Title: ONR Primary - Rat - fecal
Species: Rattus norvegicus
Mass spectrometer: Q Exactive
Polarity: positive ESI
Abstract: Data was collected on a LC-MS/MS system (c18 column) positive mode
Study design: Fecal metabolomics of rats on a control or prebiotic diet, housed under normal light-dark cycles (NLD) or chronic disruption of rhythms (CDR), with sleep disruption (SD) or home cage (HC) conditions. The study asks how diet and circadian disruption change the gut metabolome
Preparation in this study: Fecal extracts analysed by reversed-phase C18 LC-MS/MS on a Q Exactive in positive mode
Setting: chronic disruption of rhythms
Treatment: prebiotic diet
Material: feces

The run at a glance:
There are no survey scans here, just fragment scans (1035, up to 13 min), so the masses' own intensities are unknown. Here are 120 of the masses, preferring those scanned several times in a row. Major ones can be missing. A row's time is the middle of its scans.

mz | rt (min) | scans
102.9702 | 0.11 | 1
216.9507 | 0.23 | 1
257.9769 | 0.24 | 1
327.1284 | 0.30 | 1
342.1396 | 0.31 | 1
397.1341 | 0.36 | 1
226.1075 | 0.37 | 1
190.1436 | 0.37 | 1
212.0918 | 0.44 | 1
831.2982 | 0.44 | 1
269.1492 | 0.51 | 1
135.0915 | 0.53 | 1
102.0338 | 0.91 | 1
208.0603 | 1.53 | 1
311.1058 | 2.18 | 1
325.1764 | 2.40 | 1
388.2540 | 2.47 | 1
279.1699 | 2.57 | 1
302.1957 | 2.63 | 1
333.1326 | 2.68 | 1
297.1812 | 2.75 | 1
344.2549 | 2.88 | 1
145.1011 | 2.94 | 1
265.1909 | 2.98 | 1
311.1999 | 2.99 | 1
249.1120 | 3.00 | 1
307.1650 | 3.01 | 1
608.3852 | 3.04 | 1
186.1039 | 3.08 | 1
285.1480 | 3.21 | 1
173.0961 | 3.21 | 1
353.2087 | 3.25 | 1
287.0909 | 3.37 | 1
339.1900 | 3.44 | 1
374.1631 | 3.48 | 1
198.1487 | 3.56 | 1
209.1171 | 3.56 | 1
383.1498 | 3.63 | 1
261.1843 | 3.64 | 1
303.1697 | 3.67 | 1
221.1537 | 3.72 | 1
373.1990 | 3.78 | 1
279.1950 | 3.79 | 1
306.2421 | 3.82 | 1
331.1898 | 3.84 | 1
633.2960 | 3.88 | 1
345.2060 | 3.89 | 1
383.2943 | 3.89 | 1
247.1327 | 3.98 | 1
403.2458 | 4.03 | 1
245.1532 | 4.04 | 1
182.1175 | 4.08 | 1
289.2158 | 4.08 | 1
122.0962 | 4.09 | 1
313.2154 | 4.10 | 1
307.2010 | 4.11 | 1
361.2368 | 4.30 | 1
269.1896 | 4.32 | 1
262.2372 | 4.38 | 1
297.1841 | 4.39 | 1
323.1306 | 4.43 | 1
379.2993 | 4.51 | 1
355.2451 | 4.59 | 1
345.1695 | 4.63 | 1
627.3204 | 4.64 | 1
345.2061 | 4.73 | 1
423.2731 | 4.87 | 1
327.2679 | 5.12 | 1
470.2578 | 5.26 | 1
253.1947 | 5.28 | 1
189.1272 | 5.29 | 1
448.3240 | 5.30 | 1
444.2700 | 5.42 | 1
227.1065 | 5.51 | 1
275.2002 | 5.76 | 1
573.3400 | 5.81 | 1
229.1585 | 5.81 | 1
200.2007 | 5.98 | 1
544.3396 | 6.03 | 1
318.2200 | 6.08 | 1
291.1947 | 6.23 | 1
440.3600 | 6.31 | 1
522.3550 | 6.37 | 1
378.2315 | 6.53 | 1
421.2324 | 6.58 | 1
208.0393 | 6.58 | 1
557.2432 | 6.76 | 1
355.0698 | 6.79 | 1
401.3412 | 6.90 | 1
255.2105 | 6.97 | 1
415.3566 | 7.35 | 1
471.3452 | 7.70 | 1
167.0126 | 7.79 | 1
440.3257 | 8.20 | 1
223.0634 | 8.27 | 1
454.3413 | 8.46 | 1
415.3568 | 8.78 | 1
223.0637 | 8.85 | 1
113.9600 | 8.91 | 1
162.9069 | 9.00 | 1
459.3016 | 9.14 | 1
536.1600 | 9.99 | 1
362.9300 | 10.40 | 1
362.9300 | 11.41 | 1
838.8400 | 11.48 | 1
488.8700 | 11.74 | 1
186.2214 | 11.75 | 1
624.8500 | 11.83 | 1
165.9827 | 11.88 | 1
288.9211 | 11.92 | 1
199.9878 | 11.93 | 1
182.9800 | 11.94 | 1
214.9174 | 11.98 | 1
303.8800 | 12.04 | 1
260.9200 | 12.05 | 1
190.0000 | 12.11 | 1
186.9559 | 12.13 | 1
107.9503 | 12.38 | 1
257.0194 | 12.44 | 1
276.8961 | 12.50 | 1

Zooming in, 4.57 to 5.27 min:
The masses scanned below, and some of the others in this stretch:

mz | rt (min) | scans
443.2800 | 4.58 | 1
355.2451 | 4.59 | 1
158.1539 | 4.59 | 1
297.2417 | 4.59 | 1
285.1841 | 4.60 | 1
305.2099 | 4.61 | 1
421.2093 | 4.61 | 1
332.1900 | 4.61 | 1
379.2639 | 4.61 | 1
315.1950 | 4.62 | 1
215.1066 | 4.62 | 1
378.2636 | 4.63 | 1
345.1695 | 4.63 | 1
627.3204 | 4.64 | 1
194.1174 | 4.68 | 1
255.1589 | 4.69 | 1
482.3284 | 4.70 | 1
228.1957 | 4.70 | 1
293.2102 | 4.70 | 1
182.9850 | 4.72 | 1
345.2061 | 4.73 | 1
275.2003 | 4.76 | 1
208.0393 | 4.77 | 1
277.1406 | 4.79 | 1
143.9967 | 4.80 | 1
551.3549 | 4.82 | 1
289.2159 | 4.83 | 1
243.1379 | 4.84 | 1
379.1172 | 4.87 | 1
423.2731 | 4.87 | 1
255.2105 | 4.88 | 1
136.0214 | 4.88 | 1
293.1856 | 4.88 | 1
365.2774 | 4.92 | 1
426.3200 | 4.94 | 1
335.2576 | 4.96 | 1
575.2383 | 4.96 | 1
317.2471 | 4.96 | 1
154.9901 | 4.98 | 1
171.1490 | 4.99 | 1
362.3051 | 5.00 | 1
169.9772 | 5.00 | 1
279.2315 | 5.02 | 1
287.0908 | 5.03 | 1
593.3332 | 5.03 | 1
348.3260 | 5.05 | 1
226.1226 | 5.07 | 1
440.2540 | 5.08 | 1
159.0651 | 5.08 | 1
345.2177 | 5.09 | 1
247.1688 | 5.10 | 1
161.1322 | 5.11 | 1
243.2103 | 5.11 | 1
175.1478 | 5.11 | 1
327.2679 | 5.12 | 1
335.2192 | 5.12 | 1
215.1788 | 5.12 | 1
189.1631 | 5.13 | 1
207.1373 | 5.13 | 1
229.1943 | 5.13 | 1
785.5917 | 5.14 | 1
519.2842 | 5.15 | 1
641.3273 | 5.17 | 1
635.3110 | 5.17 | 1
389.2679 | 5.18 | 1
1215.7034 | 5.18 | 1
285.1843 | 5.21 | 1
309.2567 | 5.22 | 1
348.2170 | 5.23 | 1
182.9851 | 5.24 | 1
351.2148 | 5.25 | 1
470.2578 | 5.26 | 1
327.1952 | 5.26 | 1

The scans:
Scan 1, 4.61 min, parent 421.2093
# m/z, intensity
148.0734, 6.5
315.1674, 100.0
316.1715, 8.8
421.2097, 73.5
Ion C23H30N2NaO4+, likely [M+Na]+ of C23H30N2O4; structure open. (p = 0.76).
Annotated peaks: 148.0734: C7H11NNaO+ | 315.1674: C16H24N2NaO3+ loss of C7H6O | 421.2097: precursor

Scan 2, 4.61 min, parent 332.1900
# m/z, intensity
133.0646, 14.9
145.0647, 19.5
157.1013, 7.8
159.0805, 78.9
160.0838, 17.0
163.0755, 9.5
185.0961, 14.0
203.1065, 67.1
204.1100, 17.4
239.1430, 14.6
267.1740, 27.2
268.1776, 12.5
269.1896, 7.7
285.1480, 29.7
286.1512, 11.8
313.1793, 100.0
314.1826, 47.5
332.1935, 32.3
Likely calcium adduct ion: CaC18H30NO2+. (p = 0.54)

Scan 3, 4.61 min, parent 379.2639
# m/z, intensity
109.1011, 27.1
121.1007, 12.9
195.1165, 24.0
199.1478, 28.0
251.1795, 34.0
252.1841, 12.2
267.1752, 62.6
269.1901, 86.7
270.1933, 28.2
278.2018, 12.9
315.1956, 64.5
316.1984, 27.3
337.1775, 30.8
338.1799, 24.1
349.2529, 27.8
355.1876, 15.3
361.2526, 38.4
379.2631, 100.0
Mass differences fit H2O to 361.2526, CH2O to 349.2529. Small ions: 121.1007 C9H13+, 109.1011 C8H13+.

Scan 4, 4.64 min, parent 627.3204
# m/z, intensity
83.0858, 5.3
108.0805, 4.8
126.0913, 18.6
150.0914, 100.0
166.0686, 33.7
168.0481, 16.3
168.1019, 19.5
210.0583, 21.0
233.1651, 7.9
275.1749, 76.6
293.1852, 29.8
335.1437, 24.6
Ion C33H47N4O6S+, likely [M+H]+ of C33H46N4O6S; structure open. (p = 0.81).
Annotated peaks: 83.0858: C6H11+ | 108.0805: C7H10N+ | 126.0913: C7H12NO+ | 150.0914: C9H12NO+ | 166.0686: C9H12NS+ | 168.0481: C8H10NOS+ | 168.1019: C9H14NO2+ | 210.0583: C10H12NO2S+ | 233.1651: C14H21N2O+ | 275.1749: C16H23N2O2+ | 293.1852: C16H25N2O3+

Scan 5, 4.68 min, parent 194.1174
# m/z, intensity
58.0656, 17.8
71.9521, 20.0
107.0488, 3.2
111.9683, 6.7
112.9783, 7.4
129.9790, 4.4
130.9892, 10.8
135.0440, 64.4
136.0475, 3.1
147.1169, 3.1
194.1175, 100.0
Ion C11H16NO2+, likely [M]+ of C11H16NO2; structure open. (p = 0.81).
Annotated peaks: 58.0656: C3H8N+ loss of C8H8O2 | 107.0488: C7H7O+ loss of C4H9NO | 135.0440: C8H7O2+ loss of C3H9N | 194.1175: precursor
Structure candidates for C11H16NO2 [M]+, most likely first: (4-carboxyphenyl)methyl-trimethylazanium, C[N+](C)(C)Cc1ccc(C(=O)O)cc1 (48%) | (3-carboxyphenyl)methyl-trimethylazanium, C[N+](C)(C)Cc1cccc(C(=O)O)c1 (3%) | something else (49%)

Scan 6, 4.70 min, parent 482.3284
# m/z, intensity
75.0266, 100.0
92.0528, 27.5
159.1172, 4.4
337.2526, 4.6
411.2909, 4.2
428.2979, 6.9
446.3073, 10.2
Tentatively CSCCNC(=O)CCC(C)C1CCC2C3C(O)C(O)C4CC(O)CCC4(C)C3CCC12C (C27H47NO4S, [M+H]+). (p = 0.57).
Annotated peaks: 75.0266: C3H7S+ | 92.0528: C3H10NS+ | 159.1172: C12H15+ | 337.2526: C24H33O+ | 411.2909: C24H43O3S+ loss of C3H5NO | 428.2979: C27H42NOS+ loss of 3 H2O | 446.3073: C27H44NO2S+ loss of 2 H2O
Structure candidates for C27H47NO4S [M+H]+, most likely first: CSCCNC(=O)CCC(C)C1CCC2C3C(O)C(O)C4CC(O)CCC4(C)C3CCC12C (57%) | CSCCNC(=O)CCC(C)C1CCC2C3C(O)CC4CC(O)CCC4(C)C3CC(O)C12C (17%) | something else (26%)

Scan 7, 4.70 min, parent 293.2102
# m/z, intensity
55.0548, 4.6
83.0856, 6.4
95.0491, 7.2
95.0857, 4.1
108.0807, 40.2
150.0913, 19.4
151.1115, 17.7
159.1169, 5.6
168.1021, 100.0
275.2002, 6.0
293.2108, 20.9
The ion is C18H29O3+. Some main peaks are unassigned, so the spectrum may be mixed.

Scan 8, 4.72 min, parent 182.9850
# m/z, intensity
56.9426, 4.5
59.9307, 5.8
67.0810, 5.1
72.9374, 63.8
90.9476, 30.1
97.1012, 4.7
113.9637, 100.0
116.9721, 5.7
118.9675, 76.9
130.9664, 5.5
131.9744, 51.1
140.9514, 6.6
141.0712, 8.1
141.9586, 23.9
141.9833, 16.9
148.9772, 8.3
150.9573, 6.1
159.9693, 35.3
Likely inorganic or metal-containing ion. (p = 0.80)

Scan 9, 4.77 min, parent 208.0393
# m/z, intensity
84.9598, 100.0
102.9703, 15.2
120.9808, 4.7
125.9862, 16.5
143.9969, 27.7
Likely calcium adduct ion: CaC7H10N3O2+. (p = 0.80)

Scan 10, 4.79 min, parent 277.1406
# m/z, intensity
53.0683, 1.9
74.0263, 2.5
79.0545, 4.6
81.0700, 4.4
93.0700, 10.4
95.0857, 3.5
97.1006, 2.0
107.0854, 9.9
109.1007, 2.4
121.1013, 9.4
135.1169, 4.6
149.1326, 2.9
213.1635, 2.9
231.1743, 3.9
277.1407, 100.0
Ion C14H22NaO4+, likely [M+Na]+ of C14H22O4; structure open. This scan alone may not settle the call. (p = 0.84).
Annotated peaks: 79.0545: C6H7+ loss of C8H15NaO4 | 81.0700: C6H9+ loss of C8H13NaO4 | 93.0700: C7H9+ loss of C7H13NaO4 | 95.0857: C7H11+ loss of C7H11NaO4 | 97.1006: C7H13+ loss of C7H9NaO4 | 107.0854: C8H11+ loss of C6H11NaO4 | 109.1007: C8H13+ loss of C6H9NaO4 | 121.1013: C9H13+ loss of C5H9NaO4 | 135.1169: C10H15+ loss of C4H7NaO4 | 149.1326: C11H17+ loss of C3H5NaO4 | 277.1407: precursor

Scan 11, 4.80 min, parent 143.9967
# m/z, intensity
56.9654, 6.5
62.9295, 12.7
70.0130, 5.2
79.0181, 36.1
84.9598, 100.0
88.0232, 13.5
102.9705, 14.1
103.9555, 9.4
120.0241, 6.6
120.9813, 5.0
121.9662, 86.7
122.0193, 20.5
Likely inorganic or metal-containing ion. This scan alone may not settle the call. (p = 0.78)

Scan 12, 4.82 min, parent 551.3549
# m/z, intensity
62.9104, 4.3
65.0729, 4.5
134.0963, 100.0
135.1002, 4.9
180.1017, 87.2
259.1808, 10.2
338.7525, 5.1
Ion formula probably C29H52NaO8+. Another ion of the same compound would help confirm this. Some main peaks are unassigned, so the spectrum may be mixed.

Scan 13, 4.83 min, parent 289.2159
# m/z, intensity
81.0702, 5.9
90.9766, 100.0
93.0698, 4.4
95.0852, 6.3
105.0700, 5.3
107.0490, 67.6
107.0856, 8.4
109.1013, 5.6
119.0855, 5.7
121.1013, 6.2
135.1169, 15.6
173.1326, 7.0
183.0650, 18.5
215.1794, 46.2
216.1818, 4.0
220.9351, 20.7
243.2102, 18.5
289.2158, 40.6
The ion is C19H29O2+. This scan alone may not settle the call. (p = 0.97).
Annotated peaks: 81.0702: C6H9+ | 93.0698: C7H9+ loss of C12H20O2 | 95.0852: C7H11+ loss of C12H18O2 | 105.0700: C8H9+ loss of C11H20O2 | 107.0490: C7H7O+ loss of C12H22O | 107.0856: C8H11+ loss of C11H18O2 | 109.1013: C8H13+ loss of C11H16O2 | 119.0855: C9H11+ loss of C10H18O2 | 121.1013: C9H13+ loss of C10H16O2 | 135.1169: C10H15+ loss of C9H14O2 | 173.1326: C13H17+ loss of C6H12O2 | 215.1794: C16H23+ loss of C3H6O2 | 243.2102: C18H27+ loss of CH2O2 | 289.2158: precursor

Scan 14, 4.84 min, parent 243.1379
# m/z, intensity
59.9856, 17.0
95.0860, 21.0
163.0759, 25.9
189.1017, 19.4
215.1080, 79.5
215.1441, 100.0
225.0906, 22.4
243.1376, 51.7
The ion is C16H19O2+. This scan alone may not settle the call. (p = 0.95).
Annotated peaks: 95.0860: C7H11+ loss of C9H8O2 | 163.0759: C10H11O2+ loss of C6H8 | 215.1441: C15H19O+ loss of CO | 243.1376: precursor

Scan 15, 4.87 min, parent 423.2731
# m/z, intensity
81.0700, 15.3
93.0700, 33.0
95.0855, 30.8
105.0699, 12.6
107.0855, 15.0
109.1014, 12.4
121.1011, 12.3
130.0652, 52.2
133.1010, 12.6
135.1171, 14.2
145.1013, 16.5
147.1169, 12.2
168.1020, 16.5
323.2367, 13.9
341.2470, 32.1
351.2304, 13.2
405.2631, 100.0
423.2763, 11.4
Ion C24H39O6+, likely [M+H]+ of C24H38O6; structure open. This scan alone may not settle the call. (p = 0.87).
Annotated peaks: 81.0700: C6H9+ | 93.0700: C7H9+ | 95.0855: C7H11+ | 105.0699: C8H9+ | 107.0855: C8H11+ | 109.1014: C8H13+ | 121.1011: C9H13+ | 133.1010: C10H13+ | 135.1171: C10H15+ | 145.1013: C11H13+ | 147.1169: C11H15+ | 323.2367: C23H31O+ | 341.2470: C23H33O2+ | 351.2304: C24H31O2+ | 405.2631: C24H37O5+ loss of H2O | 423.2763: precursor

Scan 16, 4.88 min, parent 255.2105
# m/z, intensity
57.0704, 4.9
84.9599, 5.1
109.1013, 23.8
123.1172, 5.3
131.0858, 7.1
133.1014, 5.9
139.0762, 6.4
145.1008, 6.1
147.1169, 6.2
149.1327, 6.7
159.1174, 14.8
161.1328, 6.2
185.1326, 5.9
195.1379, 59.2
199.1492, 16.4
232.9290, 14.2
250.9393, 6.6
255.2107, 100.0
The ion is C19H27+. (p = 0.96).
Annotated peaks: 57.0704: C4H9+ loss of C15H18 | 109.1013: C8H13+ loss of C11H14 | 123.1172: C9H15+ loss of C10H12 | 131.0858: C10H11+ loss of C9H16 | 133.1014: C10H13+ loss of C9H14 | 145.1008: C11H13+ loss of C8H14 | 147.1169: C11H15+ loss of C8H12 | 149.1327: C11H17+ loss of C8H10 | 159.1174: C12H15+ loss of C7H12 | 161.1328: C12H17+ loss of C7H10 | 185.1326: C14H17+ loss of C5H10 | 199.1492: C15H19+ loss of C4H8 | 255.2107: precursor

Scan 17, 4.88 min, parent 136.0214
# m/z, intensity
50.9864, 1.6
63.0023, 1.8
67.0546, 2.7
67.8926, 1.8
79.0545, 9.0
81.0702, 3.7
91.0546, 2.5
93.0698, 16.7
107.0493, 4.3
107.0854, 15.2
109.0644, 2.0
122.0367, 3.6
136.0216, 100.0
No confident match or formula.

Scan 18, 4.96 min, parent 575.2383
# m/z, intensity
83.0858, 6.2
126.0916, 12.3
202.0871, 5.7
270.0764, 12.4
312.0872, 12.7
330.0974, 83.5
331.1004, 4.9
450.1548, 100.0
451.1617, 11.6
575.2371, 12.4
Small ions: 126.0916 C7H12NO+, 83.0858 C6H11+. Ranked ion formulas (unconfirmed): C32H35N2O8+ 0.19.

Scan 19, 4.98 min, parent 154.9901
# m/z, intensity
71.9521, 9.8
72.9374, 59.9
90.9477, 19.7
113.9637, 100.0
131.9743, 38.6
Likely inorganic or metal-containing ion. (p = 0.80)

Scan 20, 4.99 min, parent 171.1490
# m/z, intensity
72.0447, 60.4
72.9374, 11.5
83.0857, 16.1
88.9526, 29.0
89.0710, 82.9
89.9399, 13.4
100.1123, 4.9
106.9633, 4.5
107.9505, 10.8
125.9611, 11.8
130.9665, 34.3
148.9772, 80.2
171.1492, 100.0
Tentatively 3-Cyclohexyl-1,1-dimethylurea, CN(C)C(=O)NC1CCCCC1 (C9H18N2O, [M+H]+).

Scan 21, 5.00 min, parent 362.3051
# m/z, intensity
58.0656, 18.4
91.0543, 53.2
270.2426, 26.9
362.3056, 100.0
[M]+ of C23H40NO2; probably C[N+](C)(CCCCCCCCCCCCCC(=O)O)Cc1ccccc1 or a near isomer. (p = 0.77).
Annotated peaks: 58.0656: C3H8N+ | 91.0543: C7H7+ | 270.2426: C16H32NO2+ loss of C7H8 | 362.3056: precursor

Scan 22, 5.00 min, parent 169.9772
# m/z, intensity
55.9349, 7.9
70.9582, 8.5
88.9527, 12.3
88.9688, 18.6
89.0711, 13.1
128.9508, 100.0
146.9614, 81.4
Likely inorganic or metal-containing ion. (p = 0.80)

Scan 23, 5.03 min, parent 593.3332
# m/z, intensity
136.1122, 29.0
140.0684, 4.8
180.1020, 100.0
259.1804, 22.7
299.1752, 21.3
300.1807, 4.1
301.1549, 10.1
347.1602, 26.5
Tentatively Urobilinogen, CCC1=C(C)C(Cc2[nH]c(Cc3[nH]c(CC4NC(=O)C(C)=C4CC)c(C)c3CCC(=O)O)c(CCC(=O)O)c2C)NC1=O (C33H44N4O6, [M+H]+). (p = 0.61). Class: Tetrapyrroles and derivatives.
Annotated peaks: 136.1122: C9H14N+ | 180.1020: C10H14NO2+ | 259.1804: C16H23N2O+ | 299.1752: C18H23N2O2+ | 301.1549: C17H21N2O3+ | 347.1602: C18H23N2O5+
Structure candidates for C33H44N4O6 [M+H]+, most likely first: Urobilinogen, CCC1=C(C)C(Cc2[nH]c(Cc3[nH]c(CC4NC(=O)C(C)=C4CC)c(C)c3CCC(=O)O)c(CCC(=O)O)c2C)NC1=O (61%) | CCC1=C(C)C(Cc2[nH]c(Cc3[nH]c(CC4NC(=O)C(CC)=C4C)c(C)c3CCC(=O)O)c(CCC(=O)O)c2C)NC1=O (8%) | something else (31%)

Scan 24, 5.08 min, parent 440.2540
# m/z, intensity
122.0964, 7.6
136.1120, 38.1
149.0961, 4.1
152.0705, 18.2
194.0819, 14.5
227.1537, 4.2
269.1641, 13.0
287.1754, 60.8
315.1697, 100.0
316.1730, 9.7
Ranked ion formulas (unconfirmed): C25H34N3O4+ 0.68. If right, neutral C25H33N3O4, [M+H]+. Under C25H34N3O4+: assigned ions: 315.1697 C18H23N2O3+, 287.1754 C17H23N2O2+, 269.1641 C17H21N2O+, 227.1537 C15H19N2+, 194.0819 C10H12NO3+, 152.0705 C8H10NO2+, 149.0961 C10H13O+, 136.1120 C9H14N+, 122.0964 C8H12N+.

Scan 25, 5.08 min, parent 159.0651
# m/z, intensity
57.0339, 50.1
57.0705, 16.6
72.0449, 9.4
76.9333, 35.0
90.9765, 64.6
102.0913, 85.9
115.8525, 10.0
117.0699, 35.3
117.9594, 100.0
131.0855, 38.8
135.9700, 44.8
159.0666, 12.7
Ion formula probably C7H11O4+. The call may need more than this one scan.

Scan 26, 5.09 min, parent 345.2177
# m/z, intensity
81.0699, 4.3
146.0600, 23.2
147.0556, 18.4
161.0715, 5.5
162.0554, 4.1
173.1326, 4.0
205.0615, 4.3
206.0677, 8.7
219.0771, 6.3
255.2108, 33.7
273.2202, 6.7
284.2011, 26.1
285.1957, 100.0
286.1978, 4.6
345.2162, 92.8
Ion C20H29N2O3+, likely [M+H]+ of C20H28N2O3; structure open. This scan alone may not settle the call. (p = 0.75).
Annotated peaks: 81.0699: C6H9+ | 146.0600: C9H8NO+ loss of C11H21NO2 | 147.0556: C8H7N2O+ loss of C12H22O2 | 161.0715: C9H9N2O+ loss of C11H20O2 | 162.0554: C9H8NO2+ loss of C11H21NO | 173.1326: C13H17+ loss of C7H12N2O3 | 205.0615: C10H9N2O3+ loss of C10H20 | 219.0771: C11H11N2O3+ loss of C9H18 | 255.2108: C19H27+ loss of CH2N2O3 | 273.2202: C19H29O+ loss of CN2O2 | 284.2011: C19H26NO+ loss of CH3NO2 | 285.1957: C18H25N2O+ loss of C2H4O2 | 345.2162: precursor

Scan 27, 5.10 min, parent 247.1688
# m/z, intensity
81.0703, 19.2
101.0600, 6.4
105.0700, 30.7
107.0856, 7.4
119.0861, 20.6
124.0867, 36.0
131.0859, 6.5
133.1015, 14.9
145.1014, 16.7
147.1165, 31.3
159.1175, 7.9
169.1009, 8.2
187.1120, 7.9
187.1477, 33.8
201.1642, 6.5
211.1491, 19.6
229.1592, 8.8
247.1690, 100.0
The ion is C16H23O2+. (p = 1.00).
Annotated peaks: 81.0703: C6H9+ loss of C10H14O2 | 101.0600: C5H9O2+ loss of C11H14 | 105.0700: C8H9+ loss of C8H14O2 | 107.0856: C8H11+ loss of C8H12O2 | 119.0861: C9H11+ loss of C7H12O2 | 131.0859: C10H11+ loss of C6H12O2 | 133.1015: C10H13+ loss of C6H10O2 | 145.1014: C11H13+ loss of C5H10O2 | 147.1165: C11H15+ loss of C5H8O2 | 159.1175: C12H15+ loss of C4H8O2 | 169.1009: C13H13+ | 187.1120: C13H15O+ loss of C3H8O | 187.1477: C14H19+ loss of C2H4O2 | 201.1642: C15H21+ loss of CH2O2 | 211.1491: C16H19+ loss of 2 H2O | 229.1592: C16H21O+ loss of H2O | 247.1690: precursor

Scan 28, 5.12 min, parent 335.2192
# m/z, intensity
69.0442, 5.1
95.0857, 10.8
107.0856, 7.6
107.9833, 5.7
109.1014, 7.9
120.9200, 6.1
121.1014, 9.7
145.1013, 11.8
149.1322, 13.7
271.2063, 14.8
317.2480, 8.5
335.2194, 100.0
Ion formula probably C18H32NaO4+. Another ion of the same compound would help confirm this. (p = 0.84).
Annotated peaks: 95.0857: C7H11+ | 107.0856: C8H11+ | 109.1014: C8H13+ | 121.1014: C9H13+ | 145.1013: C11H13+ | 149.1322: C11H17+ loss of C7H15NaO4 | 335.2194: precursor

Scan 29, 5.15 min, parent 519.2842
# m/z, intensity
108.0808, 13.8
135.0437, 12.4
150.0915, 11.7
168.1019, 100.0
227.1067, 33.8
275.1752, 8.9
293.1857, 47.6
Small ions: 150.0915 C9H12NO+, 108.0808 C7H10N+. Ranked ion formulas (unconfirmed): C31H39N2O5+ 0.38.

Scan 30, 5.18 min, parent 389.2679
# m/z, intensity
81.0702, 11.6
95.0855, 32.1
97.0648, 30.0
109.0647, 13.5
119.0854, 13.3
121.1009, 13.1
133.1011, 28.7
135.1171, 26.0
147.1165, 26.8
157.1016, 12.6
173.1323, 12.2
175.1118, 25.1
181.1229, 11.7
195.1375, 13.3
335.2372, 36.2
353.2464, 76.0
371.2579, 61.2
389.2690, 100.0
Tentatively 7alpha-hydroxy-3-oxochol-4-en-24-oate, CC(CCC(=O)O)C1CCC2C3C(O)CC4=CC(=O)CCC4(C)C3CCC12C or a related isomer (C24H36O4, [M+H]+). (p = 0.56).
Annotated peaks: 81.0702: C6H9+ | 95.0855: C7H11+ | 97.0648: C6H9O+ | 109.0647: C7H9O+ | 119.0854: C9H11+ | 121.1009: C9H13+ | 133.1011: C10H13+ | 135.1171: C10H15+ | 147.1165: C11H15+ | 157.1016: C12H13+ | 173.1323: C13H17+ | 175.1118: C12H15O+ | 181.1229: C11H17O2+ | 195.1375: C12H19O2+ loss of C12H18O2 | 335.2372: C24H31O+ loss of 3 H2O | 353.2464: C24H33O2+ loss of 2 H2O | 371.2579: C24H35O3+ loss of H2O | 389.2690: precursor
Structure candidates for C24H36O4 [M+H]+, most likely first: 7alpha-hydroxy-3-oxochol-4-en-24-oate, CC(CCC(=O)O)C1CCC2C3C(O)CC4=CC(=O)CCC4(C)C3CCC12C (50%) | 6beta-Hydroxy-3-oxochol-4-en-24-oic Acid, CC(CCC(=O)O)C1CCC2C3CC(O)C4=CC(=O)CCC4(C)C3CCC12C (15%) | CC(CCC(=O)O)C1CCC2C3CCC4=CC(=O)CCC4(C)C3(O)CCC12C (6%) | something else (29%)

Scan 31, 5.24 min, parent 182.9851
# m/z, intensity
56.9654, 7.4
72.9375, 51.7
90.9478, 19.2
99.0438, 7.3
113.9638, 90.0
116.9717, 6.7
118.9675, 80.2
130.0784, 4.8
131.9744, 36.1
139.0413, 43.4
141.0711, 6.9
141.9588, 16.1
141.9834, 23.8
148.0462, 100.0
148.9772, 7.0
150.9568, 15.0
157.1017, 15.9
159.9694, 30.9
Likely inorganic or metal-containing ion. (p = 0.80)

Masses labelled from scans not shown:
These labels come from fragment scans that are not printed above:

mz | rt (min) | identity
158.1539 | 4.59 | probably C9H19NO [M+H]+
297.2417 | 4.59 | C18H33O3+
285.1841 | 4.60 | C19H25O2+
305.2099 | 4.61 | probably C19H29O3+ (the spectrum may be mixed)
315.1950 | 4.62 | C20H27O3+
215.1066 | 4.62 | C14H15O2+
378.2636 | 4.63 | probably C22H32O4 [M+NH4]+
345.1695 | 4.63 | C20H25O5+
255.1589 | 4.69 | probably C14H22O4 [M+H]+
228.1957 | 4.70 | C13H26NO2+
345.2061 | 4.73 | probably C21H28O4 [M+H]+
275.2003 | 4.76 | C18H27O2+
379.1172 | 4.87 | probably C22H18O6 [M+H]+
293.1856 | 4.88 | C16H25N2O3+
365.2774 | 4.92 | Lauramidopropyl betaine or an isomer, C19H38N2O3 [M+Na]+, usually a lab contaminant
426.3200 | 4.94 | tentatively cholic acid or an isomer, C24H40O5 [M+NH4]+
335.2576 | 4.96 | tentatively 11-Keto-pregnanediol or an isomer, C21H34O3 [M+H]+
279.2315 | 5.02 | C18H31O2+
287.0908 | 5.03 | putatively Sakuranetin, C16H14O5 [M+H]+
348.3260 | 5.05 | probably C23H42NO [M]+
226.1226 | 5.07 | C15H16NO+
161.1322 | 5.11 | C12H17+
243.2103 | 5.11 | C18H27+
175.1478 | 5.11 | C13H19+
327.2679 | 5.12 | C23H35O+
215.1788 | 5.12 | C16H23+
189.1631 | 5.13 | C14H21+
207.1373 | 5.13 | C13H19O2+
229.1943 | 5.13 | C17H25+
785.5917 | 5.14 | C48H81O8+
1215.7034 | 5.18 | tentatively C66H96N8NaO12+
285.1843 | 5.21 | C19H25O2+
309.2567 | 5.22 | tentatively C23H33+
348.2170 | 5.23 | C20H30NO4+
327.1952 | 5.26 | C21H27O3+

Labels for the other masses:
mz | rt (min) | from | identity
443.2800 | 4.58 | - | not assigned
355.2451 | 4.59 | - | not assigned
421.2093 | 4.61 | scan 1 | probably C23H30N2O4 [M+Na]+
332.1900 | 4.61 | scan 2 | probably a calcium adduct ion
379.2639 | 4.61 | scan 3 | not assigned
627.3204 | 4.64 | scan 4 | probably C33H46N4O6S [M+H]+
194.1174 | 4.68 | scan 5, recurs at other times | probably C11H16NO2 [M]+ (perhaps background, or a peak's tail)
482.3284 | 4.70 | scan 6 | tentatively CSCCNC(=O)CCC(C)C1CCC2C3C(O)C(O)C4CC(O)CCC4(C)C3CCC12C, C27H47NO4S [M+H]+
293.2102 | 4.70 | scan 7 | probably C18H29O3+ (the spectrum may be mixed)
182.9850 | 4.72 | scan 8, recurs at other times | probably an inorganic or metal-containing ion (perhaps background, or a peak's tail)
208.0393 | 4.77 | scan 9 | probably a calcium adduct ion
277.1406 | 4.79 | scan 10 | probably C14H22O4 [M+Na]+
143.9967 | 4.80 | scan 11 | probably an inorganic or metal-containing ion
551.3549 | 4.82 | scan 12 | tentatively C29H52NaO8+ (the spectrum may be mixed)
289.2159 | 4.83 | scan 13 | probably C19H29O2+
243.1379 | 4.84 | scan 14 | probably C16H19O2+
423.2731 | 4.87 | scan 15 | probably C24H38O6 [M+H]+
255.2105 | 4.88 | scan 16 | C19H27+
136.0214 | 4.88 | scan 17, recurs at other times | not assigned (perhaps background, or a peak's tail)
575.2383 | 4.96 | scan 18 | not assigned
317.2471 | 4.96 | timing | probably [M+H-H2O]+ of the molecule that gives 335.2576 (tentatively 11-Keto-pregnanediol or an isomer)
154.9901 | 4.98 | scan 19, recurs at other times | probably an inorganic or metal-containing ion (perhaps background, or a peak's tail)
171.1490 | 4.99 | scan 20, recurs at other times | tentatively 3-Cyclohexyl-1,1-dimethylurea, C9H18N2O [M+H]+ (perhaps background, or a peak's tail)
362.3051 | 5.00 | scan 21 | likely C[N+](C)(CCCCCCCCCCCCCC(=O)O)Cc1ccccc1 or an isomer, C23H40NO2 [M]+
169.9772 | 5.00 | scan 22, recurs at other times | probably an inorganic or metal-containing ion (perhaps background, or a peak's tail)
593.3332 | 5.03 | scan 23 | tentatively Urobilinogen, C33H44N4O6 [M+H]+
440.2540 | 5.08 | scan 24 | not assigned
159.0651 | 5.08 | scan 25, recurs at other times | tentatively C7H11O4+ (perhaps background, or a peak's tail)
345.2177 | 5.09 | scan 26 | probably C20H28N2O3 [M+H]+
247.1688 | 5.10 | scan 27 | C16H23O2+
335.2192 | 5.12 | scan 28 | tentatively C18H32NaO4+
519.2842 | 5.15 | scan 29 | not assigned
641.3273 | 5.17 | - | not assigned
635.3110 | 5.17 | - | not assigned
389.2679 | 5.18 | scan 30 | tentatively 7alpha-hydroxy-3-oxochol-4-en-24-oate or an isomer, C24H36O4 [M+H]+
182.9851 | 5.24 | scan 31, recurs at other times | probably an inorganic or metal-containing ion (perhaps background, or a peak's tail)
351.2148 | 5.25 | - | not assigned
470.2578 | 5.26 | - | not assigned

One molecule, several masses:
- At 4.96 min, 2 masses probably come from one molecule, tentatively 11-Keto-pregnanediol or an isomer (C21H34O3): 335.2576 [M+H]+ and 317.2471 [M+H-H2O]+.